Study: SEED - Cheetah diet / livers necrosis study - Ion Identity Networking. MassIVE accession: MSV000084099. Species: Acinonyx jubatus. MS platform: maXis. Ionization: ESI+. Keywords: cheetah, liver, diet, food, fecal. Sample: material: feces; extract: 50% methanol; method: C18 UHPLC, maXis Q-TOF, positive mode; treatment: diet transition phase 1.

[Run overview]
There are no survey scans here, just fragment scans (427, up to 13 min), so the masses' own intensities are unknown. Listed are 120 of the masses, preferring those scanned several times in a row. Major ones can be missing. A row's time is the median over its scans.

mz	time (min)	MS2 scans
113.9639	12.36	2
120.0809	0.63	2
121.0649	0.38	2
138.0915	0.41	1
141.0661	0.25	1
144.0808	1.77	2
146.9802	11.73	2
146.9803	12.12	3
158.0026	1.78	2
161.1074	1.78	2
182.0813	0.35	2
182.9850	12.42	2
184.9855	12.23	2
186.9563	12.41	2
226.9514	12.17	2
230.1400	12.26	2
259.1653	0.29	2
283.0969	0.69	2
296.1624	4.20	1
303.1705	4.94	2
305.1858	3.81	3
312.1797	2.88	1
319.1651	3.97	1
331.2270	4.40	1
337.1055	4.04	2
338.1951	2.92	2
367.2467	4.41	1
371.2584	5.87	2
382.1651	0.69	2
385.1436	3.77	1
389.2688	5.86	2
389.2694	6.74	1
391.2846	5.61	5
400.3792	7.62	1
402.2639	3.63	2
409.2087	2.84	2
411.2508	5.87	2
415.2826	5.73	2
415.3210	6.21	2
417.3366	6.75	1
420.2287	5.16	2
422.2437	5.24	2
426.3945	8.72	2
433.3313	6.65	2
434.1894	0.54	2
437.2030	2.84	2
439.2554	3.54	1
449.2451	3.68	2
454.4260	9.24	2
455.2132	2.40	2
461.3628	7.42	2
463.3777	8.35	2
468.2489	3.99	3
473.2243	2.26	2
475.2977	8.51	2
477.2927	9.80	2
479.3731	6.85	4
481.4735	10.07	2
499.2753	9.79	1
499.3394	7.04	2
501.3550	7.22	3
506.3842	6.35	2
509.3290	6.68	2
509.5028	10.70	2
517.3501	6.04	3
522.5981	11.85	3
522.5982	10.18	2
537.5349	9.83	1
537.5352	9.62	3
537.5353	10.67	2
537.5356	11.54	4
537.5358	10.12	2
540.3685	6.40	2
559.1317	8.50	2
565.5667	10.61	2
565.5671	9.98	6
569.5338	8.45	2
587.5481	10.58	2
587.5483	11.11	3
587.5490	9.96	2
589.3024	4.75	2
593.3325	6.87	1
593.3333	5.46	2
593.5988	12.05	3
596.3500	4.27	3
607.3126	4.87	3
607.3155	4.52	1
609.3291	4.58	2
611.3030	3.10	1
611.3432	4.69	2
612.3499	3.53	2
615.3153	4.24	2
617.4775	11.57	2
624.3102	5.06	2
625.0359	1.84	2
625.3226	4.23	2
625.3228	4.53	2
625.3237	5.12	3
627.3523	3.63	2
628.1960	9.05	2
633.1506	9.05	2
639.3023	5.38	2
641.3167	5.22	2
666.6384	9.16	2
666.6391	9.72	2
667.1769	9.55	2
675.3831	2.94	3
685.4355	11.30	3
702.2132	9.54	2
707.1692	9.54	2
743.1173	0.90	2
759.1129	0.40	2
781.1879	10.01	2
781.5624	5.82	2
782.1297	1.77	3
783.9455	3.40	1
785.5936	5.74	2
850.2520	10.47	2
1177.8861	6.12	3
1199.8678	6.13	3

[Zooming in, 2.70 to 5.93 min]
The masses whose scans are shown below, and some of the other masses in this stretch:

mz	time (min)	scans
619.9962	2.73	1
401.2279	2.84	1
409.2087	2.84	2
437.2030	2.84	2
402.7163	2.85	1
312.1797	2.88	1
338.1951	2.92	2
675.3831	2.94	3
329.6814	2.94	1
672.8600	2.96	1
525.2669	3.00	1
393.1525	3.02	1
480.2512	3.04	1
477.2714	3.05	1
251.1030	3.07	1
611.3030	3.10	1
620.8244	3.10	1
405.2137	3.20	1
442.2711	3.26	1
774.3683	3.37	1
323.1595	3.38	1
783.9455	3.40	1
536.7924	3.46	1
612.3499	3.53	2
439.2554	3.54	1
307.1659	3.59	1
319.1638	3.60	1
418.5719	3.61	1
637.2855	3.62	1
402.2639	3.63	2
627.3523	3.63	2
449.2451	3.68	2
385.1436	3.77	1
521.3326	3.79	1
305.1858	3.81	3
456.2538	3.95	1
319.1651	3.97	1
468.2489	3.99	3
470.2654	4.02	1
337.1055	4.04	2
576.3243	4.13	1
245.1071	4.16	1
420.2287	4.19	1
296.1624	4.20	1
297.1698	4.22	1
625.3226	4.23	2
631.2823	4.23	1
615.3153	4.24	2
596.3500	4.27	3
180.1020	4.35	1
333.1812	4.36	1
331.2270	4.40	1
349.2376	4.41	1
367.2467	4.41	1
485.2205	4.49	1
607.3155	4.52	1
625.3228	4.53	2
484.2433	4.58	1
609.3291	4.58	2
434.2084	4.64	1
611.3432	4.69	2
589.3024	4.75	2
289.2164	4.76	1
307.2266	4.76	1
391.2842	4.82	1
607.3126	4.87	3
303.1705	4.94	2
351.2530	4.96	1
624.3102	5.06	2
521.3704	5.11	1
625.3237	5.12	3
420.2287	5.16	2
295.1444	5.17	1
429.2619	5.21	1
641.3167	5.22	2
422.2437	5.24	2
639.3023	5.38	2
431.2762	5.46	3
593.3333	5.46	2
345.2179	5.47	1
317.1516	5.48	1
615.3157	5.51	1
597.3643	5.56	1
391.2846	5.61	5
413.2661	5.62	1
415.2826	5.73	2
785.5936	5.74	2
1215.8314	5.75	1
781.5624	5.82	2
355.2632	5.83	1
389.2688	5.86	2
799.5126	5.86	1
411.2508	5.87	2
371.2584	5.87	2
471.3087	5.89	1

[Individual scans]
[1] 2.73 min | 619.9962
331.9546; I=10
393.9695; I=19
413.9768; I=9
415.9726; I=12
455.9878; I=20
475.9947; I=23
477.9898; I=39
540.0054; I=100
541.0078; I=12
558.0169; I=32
Reads as inorganic or metal-containing ion.

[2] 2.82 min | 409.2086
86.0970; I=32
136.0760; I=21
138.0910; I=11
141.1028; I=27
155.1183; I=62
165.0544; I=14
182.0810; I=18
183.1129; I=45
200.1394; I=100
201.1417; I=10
Tentatively Asn-Leu-Tyr, CC(C)CC(NC(=O)C(N)CC(N)=O)C(=O)NC(Cc1ccc(O)cc1)C(=O)O or a related isomer (C19H28N4O6, [M+H]+). Class: Polypeptides.
Peak formulas, by exact mass:
86.0970 C5H12N+
136.0760 C8H10NO+
138.0910 C8H12NO+
141.1028 C7H13N2O+
155.1183 C8H15N2O+
165.0544 C9H9O3+
182.0810 C9H12NO3+
183.1129 C9H15N2O2+
200.1394 C9H18N3O2+
Candidates for C19H28N4O6 [M+H]+, with the chance of each:
Asn-Leu-Tyr, CC(C)CC(NC(=O)C(N)CC(N)=O)C(=O)NC(Cc1ccc(O)cc1)C(=O)O: 42%
Asn-Ile-Tyr, CCC(C)C(NC(=O)C(N)CC(N)=O)C(=O)NC(Cc1ccc(O)cc1)C(=O)O: 10%
something else: 48%

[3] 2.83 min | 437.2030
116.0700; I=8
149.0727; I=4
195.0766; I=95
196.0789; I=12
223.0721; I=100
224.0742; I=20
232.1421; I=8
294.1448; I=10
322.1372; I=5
Ion formula probably C20H29N4O7+.
Peak formulas, by exact mass:
116.0700 C5H10NO2+
195.0766 C9H11N2O3+
223.0721 C10H11N2O4+
294.1448 C14H20N3O4+

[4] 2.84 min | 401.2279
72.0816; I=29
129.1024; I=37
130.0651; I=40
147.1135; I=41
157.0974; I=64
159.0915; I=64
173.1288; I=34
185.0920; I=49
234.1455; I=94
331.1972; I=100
Low-mass fragments fit 173.1288 C8H17N2O2+, 159.0915 C10H11N2+, 157.0974 C7H13N2O2+, 147.1135 C6H15N2O2+, 130.0651 C9H8N+, 129.1024 C6H13N2O+.

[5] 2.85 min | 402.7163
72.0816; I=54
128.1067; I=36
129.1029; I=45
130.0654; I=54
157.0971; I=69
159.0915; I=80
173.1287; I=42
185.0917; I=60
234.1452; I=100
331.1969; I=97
Low-mass fragments fit 173.1287 C8H17N2O2+, 159.0915 C10H11N2+, 157.0971 C7H13N2O2+, 130.0654 C9H8N+, 129.1029 C6H13N2O+, 128.1067 C7H14NO+.

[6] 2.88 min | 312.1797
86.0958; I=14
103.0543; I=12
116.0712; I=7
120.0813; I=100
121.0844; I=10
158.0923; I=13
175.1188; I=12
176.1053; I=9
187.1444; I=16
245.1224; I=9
Low-mass fragments fit 120.0813 C8H10N+, 116.0712 C5H10NO2+, 103.0543 C8H7+, 86.0958 C5H12N+. Tentative formulas, best first: C16H26NO5+ 0.15.

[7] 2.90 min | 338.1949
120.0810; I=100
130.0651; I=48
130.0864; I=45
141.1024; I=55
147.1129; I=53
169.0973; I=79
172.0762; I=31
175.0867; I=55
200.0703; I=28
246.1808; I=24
Low-mass fragments fit 147.1129 C6H15N2O2+, 141.1024 C7H13N2O+, 130.0864 C6H12NO2+, 130.0651 C9H8N+, 120.0810 C8H10N+.

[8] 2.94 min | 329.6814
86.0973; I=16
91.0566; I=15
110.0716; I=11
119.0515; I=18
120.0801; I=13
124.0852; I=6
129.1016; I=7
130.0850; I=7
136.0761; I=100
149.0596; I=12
Low-mass fragments fit 110.0716 C5H8N3+.

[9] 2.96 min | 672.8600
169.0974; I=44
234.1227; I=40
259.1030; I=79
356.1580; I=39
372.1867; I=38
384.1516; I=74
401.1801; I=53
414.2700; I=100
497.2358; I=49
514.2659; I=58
Low-mass fragments fit 169.0974 C8H13N2O2+.

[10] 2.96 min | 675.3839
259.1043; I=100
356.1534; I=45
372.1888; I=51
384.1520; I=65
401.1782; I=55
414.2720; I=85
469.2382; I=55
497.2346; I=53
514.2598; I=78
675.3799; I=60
C32H51N8O8+; most likely C32H50N8O8 as [M+H]+. No structure assigned. Class: Carboxylic acids and derivatives. A better scan would help confirm this.
Peak formulas, by exact mass:
356.1534 C9H22N7O8+
372.1888 C15H26N5O6+
384.1520 C15H22N5O7+
401.1782 C15H25N6O7+
414.2720 C19H36N5O5+
497.2346 C21H33N6O8+
675.3799 C32H51N8O8+ (precursor)
Candidates for C32H50N8O8 [M+H]+, with the chance of each:
CC(NC(=O)C1CCCN1C(=O)C(Cc1ccccc1)NC(=O)C(N)CC(N)=O)C(=O)NC(C(=O)NC(CCCCN)C(=O)O)C(C)C (in silico): 18%
something else: 82%

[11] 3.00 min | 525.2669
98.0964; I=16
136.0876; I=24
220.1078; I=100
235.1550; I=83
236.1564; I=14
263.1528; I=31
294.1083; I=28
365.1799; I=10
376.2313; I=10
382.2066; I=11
Low-mass fragments fit 98.0964 C6H12N+.

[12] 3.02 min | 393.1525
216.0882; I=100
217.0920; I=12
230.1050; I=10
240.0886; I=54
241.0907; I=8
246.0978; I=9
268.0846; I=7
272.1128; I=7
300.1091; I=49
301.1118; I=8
[M+H]+ of C16H20N6O6; best candidate, uncertain: COC(=O)NC(C(=O)OC)C(O)Cc1c(C)nc2n(C)c3nc[nH]c3c(=O)n12. Class: Carboxylic acids and derivatives.
Peak formulas, by exact mass:
216.0882 C10H10N5O+
230.1050 C13H14N2O2+•
240.0886 C12H10N5O+
272.1128 C12H18NO6+
300.1091 C14H14N5O3+ (C2H7NO3 lost)
Candidates for C16H20N6O6 [M+H]+, with the chance of each:
COC(=O)NC(C(=O)OC)C(O)Cc1c(C)nc2n(C)c3nc[nH]c3c(=O)n12: 64%
COC(=O)NC(CC(O)c1c(C)nc2n(C)c3nc[nH]c3c(=O)n12)C(=O)OC (in silico): 3%
something else: 33%

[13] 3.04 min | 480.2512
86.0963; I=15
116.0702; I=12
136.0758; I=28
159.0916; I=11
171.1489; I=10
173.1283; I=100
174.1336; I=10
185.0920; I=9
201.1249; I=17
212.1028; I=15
Low-mass fragments fit 173.1283 C8H17N2O2+, 159.0916 C10H11N2+, 136.0758 C8H10NO+, 116.0702 C5H10NO2+, 86.0963 C5H12N+.

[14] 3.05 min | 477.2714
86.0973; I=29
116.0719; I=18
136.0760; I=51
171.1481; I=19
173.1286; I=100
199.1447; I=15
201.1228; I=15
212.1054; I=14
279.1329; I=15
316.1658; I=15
Low-mass fragments fit 173.1286 C8H17N2O2+, 136.0760 C8H10NO+.

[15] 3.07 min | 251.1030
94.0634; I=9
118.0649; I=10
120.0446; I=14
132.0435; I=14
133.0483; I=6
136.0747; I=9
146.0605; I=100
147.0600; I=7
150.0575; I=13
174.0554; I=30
C12H15N2O4+; most likely C12H14N2O4 as [M+H]+. No structure assigned. A better scan would help confirm this.
Peak formulas, by exact mass:
118.0649 C8H8N+
120.0446 C7H6NO+
132.0435 C8H6NO+
146.0605 C9H8NO+
174.0554 C10H8NO2+ (C2H7NO2 lost)
Candidates for C12H14N2O4 [M+H]+, with the chance of each:
2-acetamido-4-(2-aminophenyl)-4-oxobutanoic acid, CC(=O)NC(CC(=O)c1ccccc1N)C(=O)O: 15%
4-(2-acetamidophenyl)-2-amino-4-oxobutanoic acid, CC(=O)Nc1ccccc1C(=O)CC(N)C(=O)O: 3%
something else: 82%

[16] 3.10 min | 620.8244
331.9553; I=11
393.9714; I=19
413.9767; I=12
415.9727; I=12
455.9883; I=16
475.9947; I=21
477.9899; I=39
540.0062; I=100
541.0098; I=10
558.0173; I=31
Reads as inorganic or metal-containing ion.

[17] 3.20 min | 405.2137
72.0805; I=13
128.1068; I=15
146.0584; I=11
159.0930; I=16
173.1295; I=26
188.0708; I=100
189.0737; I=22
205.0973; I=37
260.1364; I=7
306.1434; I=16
[M+H]+ of C20H28N4O5; probably CC(C)C(N)C(=O)NC(C(=O)NC(Cc1c[nH]c2ccccc12)C(=O)O)C(C)O or a near isomer. Class: Polypeptides.
Peak formulas, by exact mass:
72.0805 C4H10N+
128.1068 C7H14NO+
146.0584 C7H6N4+•
173.1295 C8H17N2O2+
188.0708 C11H10NO2+
205.0973 C11H13N2O2+

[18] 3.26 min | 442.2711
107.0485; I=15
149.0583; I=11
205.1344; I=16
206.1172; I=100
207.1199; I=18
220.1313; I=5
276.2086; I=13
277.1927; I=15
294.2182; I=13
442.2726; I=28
C25H36N3O4+; most likely C25H35N3O4 as [M+H]+. No structure assigned. Class: Phenols.
Peak formulas, by exact mass:
107.0485 C7H7O+
149.0583 C7H7N3O+•
205.1344 C12H17N2O+
206.1172 C12H16NO2+
276.2086 C18H28O2+•
294.2182 C16H28N3O2+
442.2726 C25H36N3O4+ (precursor)
Candidates for C25H35N3O4 [M+H]+, with the chance of each:
NCCCCN(CCCNC(=O)CCc1ccc(O)cc1)C(=O)CCc1ccc(O)cc1 (in silico): 11%
O=C(CCc1ccc(O)cc1)NCCCCNCCCNC(=O)CCc1ccc(O)cc1 (in silico): 5%
something else: 84%

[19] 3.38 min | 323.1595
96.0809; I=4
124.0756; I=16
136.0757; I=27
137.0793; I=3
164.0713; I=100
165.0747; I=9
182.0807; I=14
Ion formula probably C16H23N2O5+.
Peak formulas, by exact mass:
124.0756 C7H10NO+
136.0757 C8H10NO+
164.0713 C9H10NO2+
182.0807 C9H12NO3+

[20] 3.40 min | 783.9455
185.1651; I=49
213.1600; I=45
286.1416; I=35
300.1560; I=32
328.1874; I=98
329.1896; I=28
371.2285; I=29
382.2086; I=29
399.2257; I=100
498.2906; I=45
Not annotated.

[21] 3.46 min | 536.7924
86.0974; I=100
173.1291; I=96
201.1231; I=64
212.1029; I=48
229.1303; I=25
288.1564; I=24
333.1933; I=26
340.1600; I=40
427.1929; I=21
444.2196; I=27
Unassigned.

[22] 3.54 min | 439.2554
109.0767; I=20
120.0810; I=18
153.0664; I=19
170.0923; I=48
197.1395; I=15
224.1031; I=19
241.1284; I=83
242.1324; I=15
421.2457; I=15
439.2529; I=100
C21H35N4O6+; most likely C21H34N4O6 as [M+H]+. No structure assigned.
Peak formulas, by exact mass:
109.0767 C6H9N2+
120.0810 C8H10N+
153.0664 C7H9N2O2+
170.0923 C7H12N3O2+
197.1395 C9H17N4O+
224.1031 C10H14N3O3+
421.2457 C21H33N4O5+ (H2O lost)
439.2529 C21H35N4O6+ (precursor)

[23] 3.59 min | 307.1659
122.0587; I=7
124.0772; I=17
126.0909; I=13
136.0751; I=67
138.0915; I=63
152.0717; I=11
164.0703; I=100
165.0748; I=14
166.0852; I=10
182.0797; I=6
The ion is C16H23N2O4+. A better scan would help confirm this.
Peak formulas, by exact mass:
126.0909 C7H12NO+
136.0751 C8H10NO+
138.0915 C8H12NO+
164.0703 C9H10NO2+

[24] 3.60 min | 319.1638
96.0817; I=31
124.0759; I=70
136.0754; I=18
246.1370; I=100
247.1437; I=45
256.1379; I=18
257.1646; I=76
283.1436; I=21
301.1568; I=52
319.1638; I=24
Ion formula probably C17H23N2O4+.
Peak formulas, by exact mass:
96.0817 C6H10N+
124.0759 C7H10NO+
136.0754 C8H10NO+
246.1370 C14H18N2O2+•
247.1437 C14H19N2O2+ (C3H4O2 lost)
257.1646 C16H21N2O+ (CH2O3 lost)
283.1436 C17H19N2O2+ (2 H2O lost)
319.1638 C17H23N2O4+ (precursor)

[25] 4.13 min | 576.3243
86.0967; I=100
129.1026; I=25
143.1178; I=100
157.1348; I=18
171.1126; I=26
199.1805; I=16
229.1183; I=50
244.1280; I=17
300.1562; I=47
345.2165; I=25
Low-mass fragments fit 171.1126 C8H15N2O2+, 143.1178 C7H15N2O+, 129.1026 C6H13N2O+, 86.0967 C5H12N+.

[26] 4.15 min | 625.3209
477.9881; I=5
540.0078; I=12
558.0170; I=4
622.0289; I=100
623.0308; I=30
Ion formula probably C31H46N4NaO8+. Another ion of the same compound would help confirm this. Some main peaks are unassigned, so the spectrum may be mixed.

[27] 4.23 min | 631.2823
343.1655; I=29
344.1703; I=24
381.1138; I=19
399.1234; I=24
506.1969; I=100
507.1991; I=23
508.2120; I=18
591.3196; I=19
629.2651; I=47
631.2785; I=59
Tentative formulas, best first: C27H43N4O13+ 0.32.

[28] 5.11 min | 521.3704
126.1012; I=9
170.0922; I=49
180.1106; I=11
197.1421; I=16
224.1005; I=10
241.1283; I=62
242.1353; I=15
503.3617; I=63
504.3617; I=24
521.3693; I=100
The ion is C28H49N4O5+. A better scan would help confirm this.

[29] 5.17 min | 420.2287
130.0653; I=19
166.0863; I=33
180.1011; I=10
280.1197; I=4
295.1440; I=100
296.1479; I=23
Ion formula probably C25H30N3O3+.
Peak formulas, by exact mass:
130.0653 C9H8N+
166.0863 C9H12NO2+
180.1011 C10H14NO2+
295.1440 C18H19N2O2+

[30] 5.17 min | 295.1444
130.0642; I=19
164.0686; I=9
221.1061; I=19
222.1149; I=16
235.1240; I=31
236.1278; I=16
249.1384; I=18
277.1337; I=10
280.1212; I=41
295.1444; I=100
Precursor loses H2O to 277.1337, CH2O2 to 249.1384, C2H4O2 to 235.1240.

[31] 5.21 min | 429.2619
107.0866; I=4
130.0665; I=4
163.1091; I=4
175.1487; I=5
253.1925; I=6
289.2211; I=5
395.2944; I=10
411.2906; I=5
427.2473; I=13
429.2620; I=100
Ion formula probably C24H38NaO5+.

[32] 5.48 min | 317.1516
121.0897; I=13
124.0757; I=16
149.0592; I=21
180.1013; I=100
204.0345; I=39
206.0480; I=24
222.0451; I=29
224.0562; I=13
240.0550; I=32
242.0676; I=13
Low-mass fragments fit 124.0757 C7H10NO+.

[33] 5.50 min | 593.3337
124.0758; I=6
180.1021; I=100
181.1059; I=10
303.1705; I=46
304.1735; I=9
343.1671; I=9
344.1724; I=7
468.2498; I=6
[M+H]+ of C33H44N4O6; best candidate, uncertain: Urobilinogen, CCC1=C(C)C(Cc2[nH]c(Cc3[nH]c(CC4NC(=O)C(C)=C4CC)c(C)c3CCC(=O)O)c(CCC(=O)O)c2C)NC1=O. Class: Tetrapyrroles and derivatives.
Peak formulas, by exact mass:
124.0758 C7H10NO+
180.1021 C10H14NO2+
303.1705 C17H23N2O3+
468.2498 C26H34N3O5+
Candidates for C33H44N4O6 [M+H]+, with the chance of each:
Urobilinogen, CCC1=C(C)C(Cc2[nH]c(Cc3[nH]c(CC4NC(=O)C(C)=C4CC)c(C)c3CCC(=O)O)c(CCC(=O)O)c2C)NC1=O: 65%
CCC1=C(C)C(Cc2[nH]c(Cc3[nH]c(CC4NC(=O)C(CC)=C4C)c(C)c3CCC(=O)O)c(CCC(=O)O)c2C)NC1=O: 6%
something else: 29%

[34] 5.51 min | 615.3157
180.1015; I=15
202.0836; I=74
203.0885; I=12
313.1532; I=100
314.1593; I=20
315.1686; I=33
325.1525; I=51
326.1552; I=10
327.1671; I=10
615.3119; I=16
Appears at about the same time as scan 33, and the two masses fit one molecule, C33H44N4O6, as [M+H]+ there and [M+Na]+ here. [M+Na]+ of C33H44N4O6; best candidate, uncertain: Urobilinogen, CCC1=C(C)C(Cc2[nH]c(Cc3[nH]c(CC4NC(=O)C(C)=C4CC)c(C)c3CCC(=O)O)c(CCC(=O)O)c2C)NC1=O. Class: Tetrapyrroles and derivatives.
Peak formulas, by exact mass:
180.1015 C10H14NO2+
202.0836 C10H13NNaO2+
313.1532 C16H22N2NaO3+
315.1686 C16H24N2NaO3+
325.1525 C17H22N2NaO3+
615.3119 C33H44N4NaO6+ (precursor)
Candidates for C33H44N4O6 [M+Na]+, with the chance of each:
Urobilinogen, CCC1=C(C)C(Cc2[nH]c(Cc3[nH]c(CC4NC(=O)C(C)=C4CC)c(C)c3CCC(=O)O)c(CCC(=O)O)c2C)NC1=O: 57%
CCC1=C(C)C(Cc2[nH]c(Cc3[nH]c(CC4NC(=O)C(CC)=C4C)c(C)c3CCC(=O)O)c(CCC(=O)O)c2C)NC1=O: 16%
something else: 27%

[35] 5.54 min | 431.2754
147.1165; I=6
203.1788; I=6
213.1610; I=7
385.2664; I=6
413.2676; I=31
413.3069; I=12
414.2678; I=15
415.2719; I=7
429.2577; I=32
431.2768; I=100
The ion is C24H40NaO5+. A better scan would help confirm this.

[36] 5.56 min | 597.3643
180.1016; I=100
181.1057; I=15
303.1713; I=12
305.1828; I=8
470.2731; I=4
[M+H]+ of C33H48N4O6, probably Stercobilinogen, CCC1C(=O)NC(Cc2[nH]c(Cc3[nH]c(CC4NC(=O)C(C)C4CC)c(C)c3CCC(=O)O)c(CCC(=O)O)c2C)C1C. Class: Tetrapyrroles and derivatives.
Peak formulas, by exact mass:
180.1016 C10H14NO2+
303.1713 C17H23N2O3+
305.1828 C12H25N4O5+
Candidates for C33H48N4O6 [M+H]+, with the chance of each:
Stercobilinogen, CCC1C(=O)NC(Cc2[nH]c(Cc3[nH]c(CC4NC(=O)C(C)C4CC)c(C)c3CCC(=O)O)c(CCC(=O)O)c2C)C1C: 70%
something else: 30%

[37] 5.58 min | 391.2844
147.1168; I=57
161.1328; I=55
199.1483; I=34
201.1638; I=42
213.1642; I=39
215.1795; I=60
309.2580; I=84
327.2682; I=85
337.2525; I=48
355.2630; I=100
Putatively 12-Ketolithocholic acid (C24H38O4, [M+H]+): CC(CCC(=O)O)C1CCC2C3CCC4CC(O)CCC4(C)C3CC(=O)C12C. Compound class: Steroids and steroid derivatives.
Peak formulas, by exact mass:
147.1168 C11H15+
161.1328 C12H17+
199.1483 C15H19+
201.1638 C15H21+
213.1642 C16H21+
215.1795 C16H23+
309.2580 C23H33+
327.2682 C23H35O+ (CH2O2 + H2O lost)
337.2525 C24H33O+ (3 H2O lost)
355.2630 C24H35O2+ (2 H2O lost)

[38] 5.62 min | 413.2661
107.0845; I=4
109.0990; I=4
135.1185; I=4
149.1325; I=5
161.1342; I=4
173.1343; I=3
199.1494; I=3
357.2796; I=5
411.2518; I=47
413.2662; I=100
Comes out with scan 37, and the two masses fit one molecule, C24H38O4, as [M+H]+ there and [M+Na]+ here. That would make the ion C24H38NaO4+.

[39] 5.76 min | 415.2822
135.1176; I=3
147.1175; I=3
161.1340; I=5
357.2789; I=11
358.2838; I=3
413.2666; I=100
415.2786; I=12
The ion is C24H40NaO4+.

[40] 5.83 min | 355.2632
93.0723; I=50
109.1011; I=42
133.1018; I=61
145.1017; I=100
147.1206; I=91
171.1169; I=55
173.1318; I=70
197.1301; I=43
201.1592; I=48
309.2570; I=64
The ion is C24H35O2+. Possibly formed in the source.

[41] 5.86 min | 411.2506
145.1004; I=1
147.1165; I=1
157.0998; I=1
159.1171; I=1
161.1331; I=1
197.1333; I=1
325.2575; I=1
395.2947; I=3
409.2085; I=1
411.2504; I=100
Ion formula probably C24H36NaO4+.
Peak formulas, by exact mass:
145.1004 C11H13+
147.1165 C11H15+
159.1171 C12H15+
161.1331 C12H17+
197.1333 C15H17+
411.2504 C24H36NaO4+ (precursor)

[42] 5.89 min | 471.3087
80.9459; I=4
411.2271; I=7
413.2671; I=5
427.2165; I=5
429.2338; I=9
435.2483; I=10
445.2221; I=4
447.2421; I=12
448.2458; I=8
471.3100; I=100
Ion formula probably C27H44NaO5+. Another ion of the same compound would help confirm this.

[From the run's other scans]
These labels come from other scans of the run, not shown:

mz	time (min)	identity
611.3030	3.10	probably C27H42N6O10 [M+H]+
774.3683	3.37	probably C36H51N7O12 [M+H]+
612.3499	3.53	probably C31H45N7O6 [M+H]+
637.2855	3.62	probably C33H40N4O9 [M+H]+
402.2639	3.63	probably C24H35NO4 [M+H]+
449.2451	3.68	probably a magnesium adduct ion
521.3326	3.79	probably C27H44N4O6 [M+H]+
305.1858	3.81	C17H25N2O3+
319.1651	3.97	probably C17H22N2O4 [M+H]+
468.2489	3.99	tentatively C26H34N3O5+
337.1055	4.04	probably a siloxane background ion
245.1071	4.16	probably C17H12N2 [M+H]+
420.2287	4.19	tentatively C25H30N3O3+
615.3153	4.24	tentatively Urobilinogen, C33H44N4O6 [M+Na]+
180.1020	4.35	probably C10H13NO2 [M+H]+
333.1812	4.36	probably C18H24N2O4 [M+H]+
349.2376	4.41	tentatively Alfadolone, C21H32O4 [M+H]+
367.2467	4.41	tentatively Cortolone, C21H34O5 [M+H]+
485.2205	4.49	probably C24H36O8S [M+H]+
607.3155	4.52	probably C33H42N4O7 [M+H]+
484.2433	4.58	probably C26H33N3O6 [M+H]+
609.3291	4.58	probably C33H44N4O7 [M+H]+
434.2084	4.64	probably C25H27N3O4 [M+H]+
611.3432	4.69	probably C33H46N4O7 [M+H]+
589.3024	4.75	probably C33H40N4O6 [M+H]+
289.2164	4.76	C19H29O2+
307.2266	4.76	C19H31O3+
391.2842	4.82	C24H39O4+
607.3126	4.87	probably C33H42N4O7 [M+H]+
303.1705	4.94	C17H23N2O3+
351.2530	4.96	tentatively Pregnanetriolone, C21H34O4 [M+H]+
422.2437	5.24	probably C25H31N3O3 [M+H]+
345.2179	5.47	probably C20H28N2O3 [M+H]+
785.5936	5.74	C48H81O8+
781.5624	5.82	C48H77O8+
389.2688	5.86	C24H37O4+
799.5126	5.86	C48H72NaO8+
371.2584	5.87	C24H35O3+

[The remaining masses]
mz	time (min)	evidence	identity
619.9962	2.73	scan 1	probably an inorganic or metal-containing ion
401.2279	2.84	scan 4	unlabelled
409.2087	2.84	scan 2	tentatively Asn-Leu-Tyr or an isomer, C19H28N4O6 [M+H]+
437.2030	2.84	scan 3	tentatively C20H29N4O7+
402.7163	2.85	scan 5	unlabelled
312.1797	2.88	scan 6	unlabelled
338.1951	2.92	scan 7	unlabelled
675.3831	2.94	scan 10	probably C32H50N8O8 [M+H]+
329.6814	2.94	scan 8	unlabelled
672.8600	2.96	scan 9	unlabelled
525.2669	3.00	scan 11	unlabelled
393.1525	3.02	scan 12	tentatively COC(=O)NC(C(=O)OC)C(O)Cc1c(C)nc2n(C)c3nc[nH]c3c(=O)n12, C16H20N6O6 [M+H]+
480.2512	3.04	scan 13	unlabelled
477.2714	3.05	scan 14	unlabelled
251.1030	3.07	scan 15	probably C12H14N2O4 [M+H]+
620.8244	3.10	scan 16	probably an inorganic or metal-containing ion
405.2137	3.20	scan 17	likely CC(C)C(N)C(=O)NC(C(=O)NC(Cc1c[nH]c2ccccc12)C(=O)O)C(C)O or an isomer, C20H28N4O5 [M+H]+
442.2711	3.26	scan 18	probably C25H35N3O4 [M+H]+
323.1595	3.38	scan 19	tentatively C16H23N2O5+
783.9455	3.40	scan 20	unlabelled
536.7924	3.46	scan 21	unlabelled
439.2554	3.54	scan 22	probably C21H34N4O6 [M+H]+
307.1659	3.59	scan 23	probably C16H23N2O4+
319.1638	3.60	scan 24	tentatively C17H23N2O4+
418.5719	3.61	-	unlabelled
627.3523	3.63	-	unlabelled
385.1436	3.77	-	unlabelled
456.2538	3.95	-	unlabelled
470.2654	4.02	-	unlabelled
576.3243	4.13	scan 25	unlabelled
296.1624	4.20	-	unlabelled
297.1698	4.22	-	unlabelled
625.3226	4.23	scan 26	tentatively C31H46N4NaO8+ (the spectrum may be mixed)
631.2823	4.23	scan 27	unlabelled
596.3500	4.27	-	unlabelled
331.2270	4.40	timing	probably [M+H-H2O]+ of the molecule that gives 349.2376 (tentatively Alfadolone)
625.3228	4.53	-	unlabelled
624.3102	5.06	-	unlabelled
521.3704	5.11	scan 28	probably C28H49N4O5+
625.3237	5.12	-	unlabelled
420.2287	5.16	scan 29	tentatively C25H30N3O3+
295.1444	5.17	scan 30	unlabelled
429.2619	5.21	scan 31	tentatively C24H38NaO5+
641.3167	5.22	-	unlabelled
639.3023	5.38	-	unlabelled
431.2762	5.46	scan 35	probably C24H40NaO5+
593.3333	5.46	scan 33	tentatively Urobilinogen, C33H44N4O6 [M+H]+
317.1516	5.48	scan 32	unlabelled
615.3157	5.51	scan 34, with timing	probably [M+Na]+ of the molecule that gives 593.3333 (tentatively Urobilinogen)
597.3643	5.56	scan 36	likely Stercobilinogen, C33H48N4O6 [M+H]+
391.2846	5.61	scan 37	putatively 12-Ketolithocholic acid, C24H38O4 [M+H]+
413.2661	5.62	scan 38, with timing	probably [M+Na]+ of the molecule that gives 391.2846 (putatively 12-Ketolithocholic acid)
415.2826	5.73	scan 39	probably C24H40NaO4+
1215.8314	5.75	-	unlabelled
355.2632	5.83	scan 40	probably C24H35O2+
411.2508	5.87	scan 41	tentatively C24H36NaO4+
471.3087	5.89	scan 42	tentatively C27H44NaO5+

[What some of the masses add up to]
- At 4.41 min, 2 masses probably come from one molecule, tentatively Alfadolone (C21H32O4): 349.2376 [M+H]+ and 331.2270 [M+H-H2O]+.
- At 5.46 min, 2 masses probably come from one molecule, tentatively Urobilinogen (C33H44N4O6): 593.3333 [M+H]+ and 615.3157 [M+Na]+.
- At 5.61 min, 2 masses probably come from one molecule, putatively 12-Ketolithocholic acid (C24H38O4): 391.2846 [M+H]+ and 413.2661 [M+Na]+.